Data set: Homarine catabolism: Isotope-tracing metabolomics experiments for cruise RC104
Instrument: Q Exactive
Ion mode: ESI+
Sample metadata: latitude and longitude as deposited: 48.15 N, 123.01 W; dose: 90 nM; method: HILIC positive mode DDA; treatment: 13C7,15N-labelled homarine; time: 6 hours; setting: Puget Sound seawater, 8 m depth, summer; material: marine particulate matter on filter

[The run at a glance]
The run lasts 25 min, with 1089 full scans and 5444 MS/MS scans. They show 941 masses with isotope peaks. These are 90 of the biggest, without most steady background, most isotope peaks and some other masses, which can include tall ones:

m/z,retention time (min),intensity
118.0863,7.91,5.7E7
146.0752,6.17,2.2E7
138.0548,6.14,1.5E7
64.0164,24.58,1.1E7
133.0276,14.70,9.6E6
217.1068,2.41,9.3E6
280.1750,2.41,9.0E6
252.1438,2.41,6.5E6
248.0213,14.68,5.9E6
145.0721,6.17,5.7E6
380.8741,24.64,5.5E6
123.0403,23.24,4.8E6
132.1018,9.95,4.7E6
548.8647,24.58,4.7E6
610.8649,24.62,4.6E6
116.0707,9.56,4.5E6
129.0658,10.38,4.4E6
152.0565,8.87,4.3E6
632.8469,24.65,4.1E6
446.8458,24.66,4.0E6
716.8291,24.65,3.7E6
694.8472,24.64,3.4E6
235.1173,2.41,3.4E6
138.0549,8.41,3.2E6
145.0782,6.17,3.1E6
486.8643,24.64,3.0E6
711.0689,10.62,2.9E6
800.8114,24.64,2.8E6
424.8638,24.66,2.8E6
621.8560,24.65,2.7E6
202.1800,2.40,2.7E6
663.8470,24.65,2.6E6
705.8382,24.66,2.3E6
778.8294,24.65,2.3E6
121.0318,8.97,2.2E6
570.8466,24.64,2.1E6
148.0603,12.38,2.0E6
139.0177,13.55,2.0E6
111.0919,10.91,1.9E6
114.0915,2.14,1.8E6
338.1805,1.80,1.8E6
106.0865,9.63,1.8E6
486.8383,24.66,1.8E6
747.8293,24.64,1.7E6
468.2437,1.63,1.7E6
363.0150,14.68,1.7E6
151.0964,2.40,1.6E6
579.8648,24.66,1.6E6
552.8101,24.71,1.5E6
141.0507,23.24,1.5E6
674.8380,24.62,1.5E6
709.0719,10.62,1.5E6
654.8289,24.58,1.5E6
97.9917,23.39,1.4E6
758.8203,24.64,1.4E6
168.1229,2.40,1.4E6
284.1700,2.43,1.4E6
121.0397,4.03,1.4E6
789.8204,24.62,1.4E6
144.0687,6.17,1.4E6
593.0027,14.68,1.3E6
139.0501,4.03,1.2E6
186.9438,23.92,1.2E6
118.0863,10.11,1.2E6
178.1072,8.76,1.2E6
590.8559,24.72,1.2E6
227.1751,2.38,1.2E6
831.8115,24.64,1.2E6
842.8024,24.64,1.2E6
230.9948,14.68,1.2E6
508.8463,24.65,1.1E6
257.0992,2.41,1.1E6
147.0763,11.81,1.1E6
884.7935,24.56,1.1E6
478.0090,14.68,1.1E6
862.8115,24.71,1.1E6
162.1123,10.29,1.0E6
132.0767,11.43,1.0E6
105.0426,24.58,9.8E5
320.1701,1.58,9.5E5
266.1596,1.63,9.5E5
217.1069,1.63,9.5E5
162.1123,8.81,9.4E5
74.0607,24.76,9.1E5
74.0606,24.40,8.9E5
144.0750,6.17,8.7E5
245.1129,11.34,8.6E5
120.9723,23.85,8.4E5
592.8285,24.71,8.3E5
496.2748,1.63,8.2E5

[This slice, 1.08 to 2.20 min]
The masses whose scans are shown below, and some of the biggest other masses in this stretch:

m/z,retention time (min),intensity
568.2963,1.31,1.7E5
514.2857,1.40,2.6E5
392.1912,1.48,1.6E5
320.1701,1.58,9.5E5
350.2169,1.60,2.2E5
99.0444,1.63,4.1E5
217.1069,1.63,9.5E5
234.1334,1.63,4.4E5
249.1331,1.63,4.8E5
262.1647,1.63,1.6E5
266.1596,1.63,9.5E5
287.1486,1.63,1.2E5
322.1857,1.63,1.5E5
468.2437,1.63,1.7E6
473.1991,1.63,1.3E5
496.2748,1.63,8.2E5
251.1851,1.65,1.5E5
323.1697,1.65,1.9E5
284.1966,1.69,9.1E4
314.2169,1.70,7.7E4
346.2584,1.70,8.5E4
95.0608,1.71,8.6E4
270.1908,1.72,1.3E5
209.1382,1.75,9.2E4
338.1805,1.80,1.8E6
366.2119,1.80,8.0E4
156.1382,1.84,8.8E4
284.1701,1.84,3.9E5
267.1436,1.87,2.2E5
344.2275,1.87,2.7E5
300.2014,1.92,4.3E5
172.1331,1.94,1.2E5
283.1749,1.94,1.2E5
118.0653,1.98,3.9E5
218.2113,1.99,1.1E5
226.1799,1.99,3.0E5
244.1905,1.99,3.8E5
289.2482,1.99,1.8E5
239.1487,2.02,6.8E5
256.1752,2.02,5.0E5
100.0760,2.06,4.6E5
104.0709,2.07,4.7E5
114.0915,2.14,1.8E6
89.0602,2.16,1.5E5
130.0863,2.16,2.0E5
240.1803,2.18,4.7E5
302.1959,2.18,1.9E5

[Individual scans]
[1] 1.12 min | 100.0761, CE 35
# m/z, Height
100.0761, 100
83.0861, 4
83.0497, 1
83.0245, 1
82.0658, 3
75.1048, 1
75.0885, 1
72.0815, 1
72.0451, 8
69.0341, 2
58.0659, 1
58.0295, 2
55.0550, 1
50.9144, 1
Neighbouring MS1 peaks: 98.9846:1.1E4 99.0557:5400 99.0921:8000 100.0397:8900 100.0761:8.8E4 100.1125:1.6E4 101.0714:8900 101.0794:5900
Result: Neutral losses: H2O to 82.0658, C2H4 to 72.0451, CH5N to 69.0341, C3H6 to 58.0295. Small ions: 83.0497 C5H7O+, 82.0658 C5H8N+, 69.0341 C4H5O+.

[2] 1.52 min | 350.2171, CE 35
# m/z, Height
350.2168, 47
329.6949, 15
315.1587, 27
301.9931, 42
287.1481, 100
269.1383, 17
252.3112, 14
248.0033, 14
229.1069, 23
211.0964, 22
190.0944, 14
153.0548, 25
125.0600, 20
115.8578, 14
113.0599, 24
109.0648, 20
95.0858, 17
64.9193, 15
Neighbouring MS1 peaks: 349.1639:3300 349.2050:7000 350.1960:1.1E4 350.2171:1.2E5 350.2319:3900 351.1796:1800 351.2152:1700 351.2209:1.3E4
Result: Small ions: 125.0600 C7H9O2+, 113.0599 C6H9O2+, 109.0648 C7H9O+, 95.0858 C7H11+.

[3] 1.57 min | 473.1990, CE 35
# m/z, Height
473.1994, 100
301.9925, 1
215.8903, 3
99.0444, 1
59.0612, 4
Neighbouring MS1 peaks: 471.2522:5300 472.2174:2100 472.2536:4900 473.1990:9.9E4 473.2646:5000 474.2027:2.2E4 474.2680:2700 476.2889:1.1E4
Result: Ion formula C20H34NaO11+; adduct and structure open. This ion alone may not settle the call.

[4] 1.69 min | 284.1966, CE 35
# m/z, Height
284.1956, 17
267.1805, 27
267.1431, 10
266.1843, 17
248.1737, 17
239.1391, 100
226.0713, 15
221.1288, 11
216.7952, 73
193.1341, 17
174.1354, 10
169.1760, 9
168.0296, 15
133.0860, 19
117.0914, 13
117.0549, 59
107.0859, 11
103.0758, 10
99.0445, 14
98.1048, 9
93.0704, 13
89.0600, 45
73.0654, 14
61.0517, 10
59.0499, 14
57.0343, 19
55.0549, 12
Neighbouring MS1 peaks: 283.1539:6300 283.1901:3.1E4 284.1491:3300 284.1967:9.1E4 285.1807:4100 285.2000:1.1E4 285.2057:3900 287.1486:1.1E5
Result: Ion formula probably C14H26N3O3+. Estimated probability 0.68.
Annotated peaks:
- m/z 284.1956 C14H26N3O3+ (precursor)
- m/z 239.1391 C12H19N2O3+ (loss of C2H7N)
- m/z 221.1288 C12H17N2O2+
- m/z 193.1341 C11H17N2O+ (loss of C3H9NO2)
- m/z 117.0914 C6H13O2+
- m/z 117.0549 C5H9O3+
- m/z 107.0859 C8H11+
- m/z 103.0758 C5H11O2+
- m/z 99.0445 C5H7O2+
- m/z 93.0704 C7H9+
- m/z 73.0654 C4H9O+
- m/z 59.0499 C3H7O+
- m/z 57.0343 C3H5O+
- m/z 55.0549 C4H7+

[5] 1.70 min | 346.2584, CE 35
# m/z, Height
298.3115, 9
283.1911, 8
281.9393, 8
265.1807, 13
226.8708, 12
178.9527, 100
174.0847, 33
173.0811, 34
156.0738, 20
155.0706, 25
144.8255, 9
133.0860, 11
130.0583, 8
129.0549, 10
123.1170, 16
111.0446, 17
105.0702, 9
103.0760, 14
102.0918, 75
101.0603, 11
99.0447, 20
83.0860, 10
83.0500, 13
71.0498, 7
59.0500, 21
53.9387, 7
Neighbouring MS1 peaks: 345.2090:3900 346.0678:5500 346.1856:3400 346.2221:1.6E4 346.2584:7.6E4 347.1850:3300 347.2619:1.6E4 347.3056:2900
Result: Ion formula probably C18H36NO5+. Estimated probability 0.57.
Annotated peaks:
- m/z 283.1911 C16H27O4+
- m/z 265.1807 C16H25O3+
- m/z 173.0811 C8H13O4+
- m/z 155.0706 C8H11O3+
- m/z 129.0549 C6H9O3+
- m/z 123.1170 C9H15+
- m/z 111.0446 C6H7O2+
- m/z 105.0702 C8H9+
- m/z 103.0760 C5H11O2+
- m/z 102.0918 C5H12NO+
- m/z 101.0603 C5H9O2+
- m/z 99.0447 C5H7O2+
- m/z 83.0860 C6H11+
- m/z 83.0500 C5H7O+
- m/z 71.0498 C4H7O+
- m/z 59.0500 C3H7O+

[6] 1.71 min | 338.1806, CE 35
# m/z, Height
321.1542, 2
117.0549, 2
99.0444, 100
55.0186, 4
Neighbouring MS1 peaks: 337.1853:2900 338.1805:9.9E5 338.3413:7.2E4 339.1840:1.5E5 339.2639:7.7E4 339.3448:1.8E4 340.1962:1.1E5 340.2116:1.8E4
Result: Tentatively C=CC(=O)OCCOCCOCCOCCOCCC(=O)O (C14H24O8, [M+NH4]+). Estimated probability 0.67. Class: Carboxylic acids and derivatives.
Annotated peaks:
- m/z 99.0444 C5H7O2+
Structure candidates for C14H24O8 [M+NH4]+, most likely first:
- C=CC(=O)OCCOCCOCCOCCOCCC(=O)O, p=67%
- C=C1C(=O)OCCOCCOCCOCCOCCOC1O (in silico), p=3%
- other, p=30%

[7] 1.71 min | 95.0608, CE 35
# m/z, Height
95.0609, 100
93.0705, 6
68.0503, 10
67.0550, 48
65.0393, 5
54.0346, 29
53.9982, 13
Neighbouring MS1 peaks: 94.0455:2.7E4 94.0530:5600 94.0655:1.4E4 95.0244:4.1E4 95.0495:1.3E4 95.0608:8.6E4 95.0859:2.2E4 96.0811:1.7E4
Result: Neutral losses: HCN to 68.0503.

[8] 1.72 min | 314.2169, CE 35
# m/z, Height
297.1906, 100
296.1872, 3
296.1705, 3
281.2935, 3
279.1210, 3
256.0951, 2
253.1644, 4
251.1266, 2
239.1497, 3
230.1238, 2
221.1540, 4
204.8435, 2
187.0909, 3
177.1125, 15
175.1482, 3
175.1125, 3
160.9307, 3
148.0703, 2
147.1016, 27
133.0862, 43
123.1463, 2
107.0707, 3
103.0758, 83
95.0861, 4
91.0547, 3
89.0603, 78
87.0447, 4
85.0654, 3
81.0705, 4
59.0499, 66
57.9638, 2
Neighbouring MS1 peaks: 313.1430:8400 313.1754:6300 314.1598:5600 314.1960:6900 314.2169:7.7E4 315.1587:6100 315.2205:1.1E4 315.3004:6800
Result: [M+NH4]+ of C13H28O7, probably hexaethylene glycol monomethyl ether, COCCOCCOCCOCCOCCOCCO. Estimated probability 0.77. Class: Organooxygen compounds.
Annotated peaks:
- m/z 297.1906 C13H29O7+ (loss of NH3)
- m/z 147.1016 C7H15O3+ (*CCOCCOCCOC)
- m/z 133.0862 C6H13O3+
- m/z 103.0758 C5H11O2+ (*CCOCCOC)
- m/z 95.0861 C7H11+
- m/z 89.0603 C4H9O2+
- m/z 87.0447 C4H7O2+
- m/z 81.0705 C6H9+
- m/z 59.0499 C3H7O+
Structure candidates for C13H28O7 [M+NH4]+, most likely first:
- hexaethylene glycol monomethyl ether, COCCOCCOCCOCCOCCOCCO, p=77%
- other, p=23%

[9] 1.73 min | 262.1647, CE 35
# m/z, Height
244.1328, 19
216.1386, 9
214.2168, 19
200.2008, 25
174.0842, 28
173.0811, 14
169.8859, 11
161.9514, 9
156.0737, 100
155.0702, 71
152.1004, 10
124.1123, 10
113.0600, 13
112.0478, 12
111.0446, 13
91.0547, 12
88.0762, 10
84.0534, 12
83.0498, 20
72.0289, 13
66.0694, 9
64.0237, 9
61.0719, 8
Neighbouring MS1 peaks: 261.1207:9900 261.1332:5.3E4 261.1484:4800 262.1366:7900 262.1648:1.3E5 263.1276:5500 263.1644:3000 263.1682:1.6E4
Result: Ion formula probably C12H24NO5+. This ion alone may not settle the call. Much of the strong signal is not assigned to this ion.

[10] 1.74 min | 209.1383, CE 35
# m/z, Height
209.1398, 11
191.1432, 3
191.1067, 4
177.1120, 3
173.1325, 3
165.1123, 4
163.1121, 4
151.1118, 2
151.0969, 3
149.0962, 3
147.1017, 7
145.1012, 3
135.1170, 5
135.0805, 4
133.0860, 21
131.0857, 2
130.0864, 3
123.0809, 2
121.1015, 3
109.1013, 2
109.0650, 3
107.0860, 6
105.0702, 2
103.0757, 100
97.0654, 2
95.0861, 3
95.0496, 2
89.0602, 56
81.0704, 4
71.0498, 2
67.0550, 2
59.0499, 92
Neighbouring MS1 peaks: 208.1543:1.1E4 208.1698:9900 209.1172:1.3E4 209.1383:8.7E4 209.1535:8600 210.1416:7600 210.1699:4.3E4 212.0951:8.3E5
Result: [M+H]+ of C9H20O5, probably COCCOCCOCCOCCO. Estimated probability 0.78. Class: Organooxygen compounds.
Annotated peaks:
- m/z 209.1398 C9H21O5+ (precursor)
- m/z 147.1017 C7H15O3+ (*CCOCCOCCOC)
- m/z 133.0860 C6H13O3+ (loss of C3H8O2)
- m/z 107.0860 C8H11+
- m/z 103.0757 C5H11O2+ (*CCOCCOC)
- m/z 89.0602 C4H9O2+
- m/z 59.0499 C3H7O+
Structure candidates for C9H20O5 [M+H]+, most likely first:
- COCCOCCOCCOCCO, p=78%
- other, p=22%

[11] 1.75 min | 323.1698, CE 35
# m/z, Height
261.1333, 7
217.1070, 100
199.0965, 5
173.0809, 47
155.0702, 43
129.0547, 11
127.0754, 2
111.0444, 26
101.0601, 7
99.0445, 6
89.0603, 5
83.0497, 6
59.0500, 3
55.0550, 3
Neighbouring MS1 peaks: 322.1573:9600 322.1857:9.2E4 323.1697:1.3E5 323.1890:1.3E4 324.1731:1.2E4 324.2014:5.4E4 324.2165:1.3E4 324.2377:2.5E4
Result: [M+H]+ of C14H26O8, probably bis[2-(2-hydroxyethoxy)ethyl] hexanedioate, O=C(CCCCC(=O)OCCOCCO)OCCOCCO. Estimated probability 0.73.
Annotated peaks:
- m/z 261.1333 C12H21O6+ (*CCOC(=O)CCCCC(=O)OCCOCCO)
- m/z 217.1070 C10H17O5+ (*C(=O)CCCCC(=O)OCCOCCO)
- m/z 173.0809 C8H13O4+
- m/z 155.0702 C8H11O3+
- m/z 129.0547 C6H9O3+
- m/z 111.0444 C6H7O2+
- m/z 101.0601 C5H9O2+
- m/z 99.0445 C5H7O2+
- m/z 89.0603 C4H9O2+ (*CCOCCO)
- m/z 83.0497 C5H7O+
Structure candidates for C14H26O8 [M+H]+, most likely first:
- bis[2-(2-hydroxyethoxy)ethyl] hexanedioate, O=C(CCCCC(=O)OCCOCCO)OCCOCCO, p=73%
- other, p=27%

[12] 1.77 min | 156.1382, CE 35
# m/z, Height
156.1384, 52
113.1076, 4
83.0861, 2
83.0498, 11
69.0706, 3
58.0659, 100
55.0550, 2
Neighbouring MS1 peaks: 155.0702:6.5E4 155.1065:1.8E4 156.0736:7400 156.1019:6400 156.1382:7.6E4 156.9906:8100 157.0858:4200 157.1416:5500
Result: [M+H]+ of C9H17NO, probably Triacetonamine, CC1(C)CC(=O)CC(C)(C)N1. Estimated probability 0.84. Class: Piperidines.
Annotated peaks:
- m/z 156.1384 C9H18NO+ (precursor)
- m/z 83.0498 C5H7O+ (loss of C4H11N)
- m/z 58.0659 C3H8N+ (loss of C6H10O)
Structure candidates for C9H17NO [M+H]+, most likely first:
- Triacetonamine, CC1(C)CC(=O)CC(C)(C)N1, p=84%
- other, p=16%

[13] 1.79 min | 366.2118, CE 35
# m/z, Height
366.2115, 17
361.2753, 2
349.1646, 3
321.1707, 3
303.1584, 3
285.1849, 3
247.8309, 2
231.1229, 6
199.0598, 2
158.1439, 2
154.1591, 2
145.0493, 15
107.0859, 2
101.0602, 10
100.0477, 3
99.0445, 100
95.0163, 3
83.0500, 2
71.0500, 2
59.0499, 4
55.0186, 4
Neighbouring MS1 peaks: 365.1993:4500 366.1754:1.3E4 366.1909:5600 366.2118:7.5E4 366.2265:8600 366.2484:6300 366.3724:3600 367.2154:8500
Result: Ion C16H32NO8+, likely [M+NH4]+ of C16H28O8; structure open. Estimated probability 0.88.
Annotated peaks:
- m/z 366.2115 C16H32NO8+ (precursor)
- m/z 231.1229 C11H19O5+
- m/z 145.0493 C6H9O4+
- m/z 101.0602 C5H9O2+
- m/z 99.0445 C5H7O2+
- m/z 59.0499 C3H7O+
Structure candidates for C16H28O8 [M+NH4]+, most likely first:
- C=CC(=O)OCCOCCOCCOCCOCCC(=O)OCC, p=41%
- other, p=59%

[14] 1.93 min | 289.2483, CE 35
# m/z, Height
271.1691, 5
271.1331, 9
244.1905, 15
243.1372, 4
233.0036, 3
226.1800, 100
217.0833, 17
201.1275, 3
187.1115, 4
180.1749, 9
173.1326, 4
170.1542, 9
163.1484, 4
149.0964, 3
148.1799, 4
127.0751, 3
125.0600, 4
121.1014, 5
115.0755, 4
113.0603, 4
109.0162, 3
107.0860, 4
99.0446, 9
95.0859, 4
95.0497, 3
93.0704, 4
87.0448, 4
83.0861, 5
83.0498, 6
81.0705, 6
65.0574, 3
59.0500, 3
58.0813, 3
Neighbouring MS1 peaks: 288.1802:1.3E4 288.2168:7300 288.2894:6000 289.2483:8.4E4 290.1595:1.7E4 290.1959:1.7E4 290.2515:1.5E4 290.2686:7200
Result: Ion formula probably C15H33N2O3+. This spectrum alone may not be enough to confirm it. Estimated probability 0.81.
Annotated peaks:
- m/z 244.1905 C13H26NO3+ (loss of C2H7N)
- m/z 226.1800 C13H24NO2+
- m/z 180.1749 C12H22N+
- m/z 170.1542 C10H20NO+
- m/z 163.1484 C12H19+
- m/z 125.0600 C7H9O2+
- m/z 121.1014 C9H13+
- m/z 99.0446 C5H7O2+
- m/z 95.0859 C7H11+
- m/z 93.0704 C7H9+
- m/z 87.0448 C4H7O2+
- m/z 83.0861 C6H11+
- m/z 83.0498 C5H7O+
- m/z 81.0705 C6H9+

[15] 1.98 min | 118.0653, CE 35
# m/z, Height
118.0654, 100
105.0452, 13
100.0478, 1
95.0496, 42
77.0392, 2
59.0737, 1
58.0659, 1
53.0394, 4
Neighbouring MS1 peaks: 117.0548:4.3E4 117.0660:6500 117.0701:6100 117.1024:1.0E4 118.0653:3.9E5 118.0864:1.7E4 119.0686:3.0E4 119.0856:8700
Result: Ion formula probably C8H8N+.

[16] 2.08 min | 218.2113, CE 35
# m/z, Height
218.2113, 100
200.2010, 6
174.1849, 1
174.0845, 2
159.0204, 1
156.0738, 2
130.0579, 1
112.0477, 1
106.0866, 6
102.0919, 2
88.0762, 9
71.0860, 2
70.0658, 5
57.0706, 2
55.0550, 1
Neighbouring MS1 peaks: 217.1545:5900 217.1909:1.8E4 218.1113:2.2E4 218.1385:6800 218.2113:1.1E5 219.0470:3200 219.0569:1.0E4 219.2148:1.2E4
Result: Tentatively 2-[2-hydroxyethyl(octyl)amino]ethanol, CCCCCCCCN(CCO)CCO (C12H27NO2, [M+H]+). Estimated probability 0.58. Class: Organonitrogen compounds.
Annotated peaks:
- m/z 218.2113 C12H28NO2+ (precursor)
- m/z 200.2010 C12H26NO+ (loss of H2O)
- m/z 174.1849 C10H24NO+ (loss of C2H4O)
- m/z 106.0866 C4H12NO2+
- m/z 102.0919 C5H12NO+
- m/z 88.0762 C4H10NO+
- m/z 71.0860 C5H11+
- m/z 70.0658 C4H8N+
- m/z 57.0706 C4H9+
- m/z 55.0550 C4H7+
Structure candidates, most likely first:
- 2-[2-hydroxyethyl(octyl)amino]ethanol, CCCCCCCCN(CCO)CCO as [M+H]+, p=58%
- Dodecanoic acid, CCCCCCCCCCCC(=O)O as [M+NH4]+, p=7%
- other, p=35%

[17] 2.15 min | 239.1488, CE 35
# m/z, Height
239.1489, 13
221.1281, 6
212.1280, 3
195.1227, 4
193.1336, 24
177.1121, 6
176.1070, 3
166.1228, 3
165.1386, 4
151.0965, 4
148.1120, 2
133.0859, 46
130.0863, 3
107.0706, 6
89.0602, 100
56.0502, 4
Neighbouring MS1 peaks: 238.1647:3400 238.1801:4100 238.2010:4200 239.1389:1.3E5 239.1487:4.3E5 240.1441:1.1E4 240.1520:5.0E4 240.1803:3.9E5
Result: [M+H]+ of C10H22O6, probably pentaethylene glycol, OCCOCCOCCOCCOCCO. Estimated probability 0.87. Class: Organooxygen compounds.
Annotated peaks:
- m/z 239.1489 C10H23O6+ (precursor)
- m/z 177.1121 C8H17O4+ (*CCOCCOCCOCCO)
- m/z 151.0965 C6H15O4+ (*OCCOCCOCCO)
- m/z 133.0859 C6H13O3+ (*CCOCCOCCO)
- m/z 107.0706 C4H11O3+ (*OCCOCCO)
- m/z 89.0602 C4H9O2+ (*CCOCCO)
Structure candidates for C10H22O6 [M+H]+, most likely first:
- pentaethylene glycol, OCCOCCOCCOCCOCCO, p=87%
- other, p=13%

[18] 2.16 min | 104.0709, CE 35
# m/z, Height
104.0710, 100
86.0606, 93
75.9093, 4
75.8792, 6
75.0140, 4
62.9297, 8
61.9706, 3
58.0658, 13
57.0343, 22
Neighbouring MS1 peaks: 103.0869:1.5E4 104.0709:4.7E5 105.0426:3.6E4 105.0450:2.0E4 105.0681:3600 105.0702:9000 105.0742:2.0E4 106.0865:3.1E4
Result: [M+H]+ of C4H9NO2, probably 3-aminoisobutanoic acid, CC(CN)C(=O)O. Estimated probability 0.79.
Annotated peaks:
- m/z 104.0710 C4H10NO2+ (precursor)
- m/z 86.0606 C4H8NO+ (loss of H2O)
- m/z 58.0658 C3H8N+ (loss of CH2O2)
- m/z 57.0343 C3H5O+ (loss of CH5NO)
Structure candidates for C4H9NO2 [M+H]+, most likely first:
- 3-aminoisobutanoic acid, CC(CN)C(=O)O, p=79%
- other, p=21%

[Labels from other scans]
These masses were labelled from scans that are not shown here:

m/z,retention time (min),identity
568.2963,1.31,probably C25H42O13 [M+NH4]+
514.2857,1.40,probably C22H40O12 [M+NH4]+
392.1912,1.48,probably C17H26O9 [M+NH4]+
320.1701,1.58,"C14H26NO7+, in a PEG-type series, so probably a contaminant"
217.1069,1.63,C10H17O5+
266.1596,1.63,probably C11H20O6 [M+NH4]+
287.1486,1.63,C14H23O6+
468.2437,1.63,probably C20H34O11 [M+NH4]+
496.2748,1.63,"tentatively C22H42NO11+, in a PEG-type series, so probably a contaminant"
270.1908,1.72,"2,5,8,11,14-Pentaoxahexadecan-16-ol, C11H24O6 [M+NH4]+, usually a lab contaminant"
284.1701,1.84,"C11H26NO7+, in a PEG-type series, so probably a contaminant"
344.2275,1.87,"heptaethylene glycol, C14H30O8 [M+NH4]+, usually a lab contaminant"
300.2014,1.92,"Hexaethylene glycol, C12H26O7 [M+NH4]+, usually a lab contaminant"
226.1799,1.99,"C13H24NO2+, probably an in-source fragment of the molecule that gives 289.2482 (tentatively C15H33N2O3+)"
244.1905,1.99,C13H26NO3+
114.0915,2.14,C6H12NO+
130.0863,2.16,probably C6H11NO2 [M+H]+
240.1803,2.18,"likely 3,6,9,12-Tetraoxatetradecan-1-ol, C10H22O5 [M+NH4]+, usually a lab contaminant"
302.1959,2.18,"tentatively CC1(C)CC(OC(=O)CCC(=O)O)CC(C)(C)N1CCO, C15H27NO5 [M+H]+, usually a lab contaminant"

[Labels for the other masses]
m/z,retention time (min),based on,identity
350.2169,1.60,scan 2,no label
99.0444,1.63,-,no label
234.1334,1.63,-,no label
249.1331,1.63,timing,probably [M+H]+ of the molecule that gives 266.1596 (C11H20O6)
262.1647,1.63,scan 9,tentatively C12H24NO5+ (the spectrum may be mixed)
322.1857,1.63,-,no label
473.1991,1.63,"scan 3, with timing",probably [M+Na]+ of the molecule that gives 468.2437 (C20H34O11)
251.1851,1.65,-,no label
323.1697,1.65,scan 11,"likely bis[2-(2-hydroxyethoxy)ethyl] hexanedioate, C14H26O8 [M+H]+, usually a lab contaminant"
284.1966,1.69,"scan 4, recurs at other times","tentatively C14H26N3O3+ (perhaps background, or a peak's tail)"
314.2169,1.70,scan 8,"likely hexaethylene glycol monomethyl ether, C13H28O7 [M+NH4]+, usually a lab contaminant"
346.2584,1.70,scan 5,tentatively C18H36NO5+
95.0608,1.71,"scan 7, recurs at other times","no label (perhaps background, or a peak's tail)"
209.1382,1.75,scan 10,"likely COCCOCCOCCOCCO, C9H20O5 [M+H]+, usually a lab contaminant"
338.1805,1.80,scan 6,"tentatively C=CC(=O)OCCOCCOCCOCCOCCC(=O)O, C14H24O8 [M+NH4]+, usually a lab contaminant"
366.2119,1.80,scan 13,probably C16H28O8 [M+NH4]+
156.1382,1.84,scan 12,"likely Triacetonamine, C9H17NO [M+H]+, usually a lab contaminant"
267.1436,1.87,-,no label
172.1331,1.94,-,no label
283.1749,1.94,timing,"probably [M+H]+ of the molecule that gives 300.2014 (Hexaethylene glycol), usually a lab contaminant"
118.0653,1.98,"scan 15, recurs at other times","tentatively C8H8N+ (perhaps background, or a peak's tail)"
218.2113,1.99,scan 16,"tentatively 2-[2-hydroxyethyl(octyl)amino]ethanol, C12H27NO2 [M+H]+, usually a lab contaminant"
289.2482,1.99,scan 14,tentatively C15H33N2O3+
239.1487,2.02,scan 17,"likely pentaethylene glycol, C10H22O6 [M+H]+, usually a lab contaminant"
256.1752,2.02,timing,"probably [M+NH4]+ of the molecule that gives 239.1487 (likely pentaethylene glycol), usually a lab contaminant"
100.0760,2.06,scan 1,no label
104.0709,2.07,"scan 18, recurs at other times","likely 3-aminoisobutanoic acid, C4H9NO2 [M+H]+ (perhaps background, or a peak's tail)"
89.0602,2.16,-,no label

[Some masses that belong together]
- At 1.63 min, 2 masses probably come from one molecule, C20H34O11: 468.2437 [M+NH4]+ and 473.1991 [M+Na]+.
- At 1.63 min, 2 masses probably come from one molecule, C11H20O6: 266.1596 [M+NH4]+ and 249.1331 [M+H]+.
- At 1.92 min, 2 masses probably come from one molecule, Hexaethylene glycol (C12H26O7), usually a lab contaminant: 300.2014 [M+NH4]+ and 283.1749 [M+H]+.
- At 2.02 min, 2 masses probably come from one molecule, likely pentaethylene glycol (C10H22O6), usually a lab contaminant: 239.1487 [M+H]+ and 256.1752 [M+NH4]+.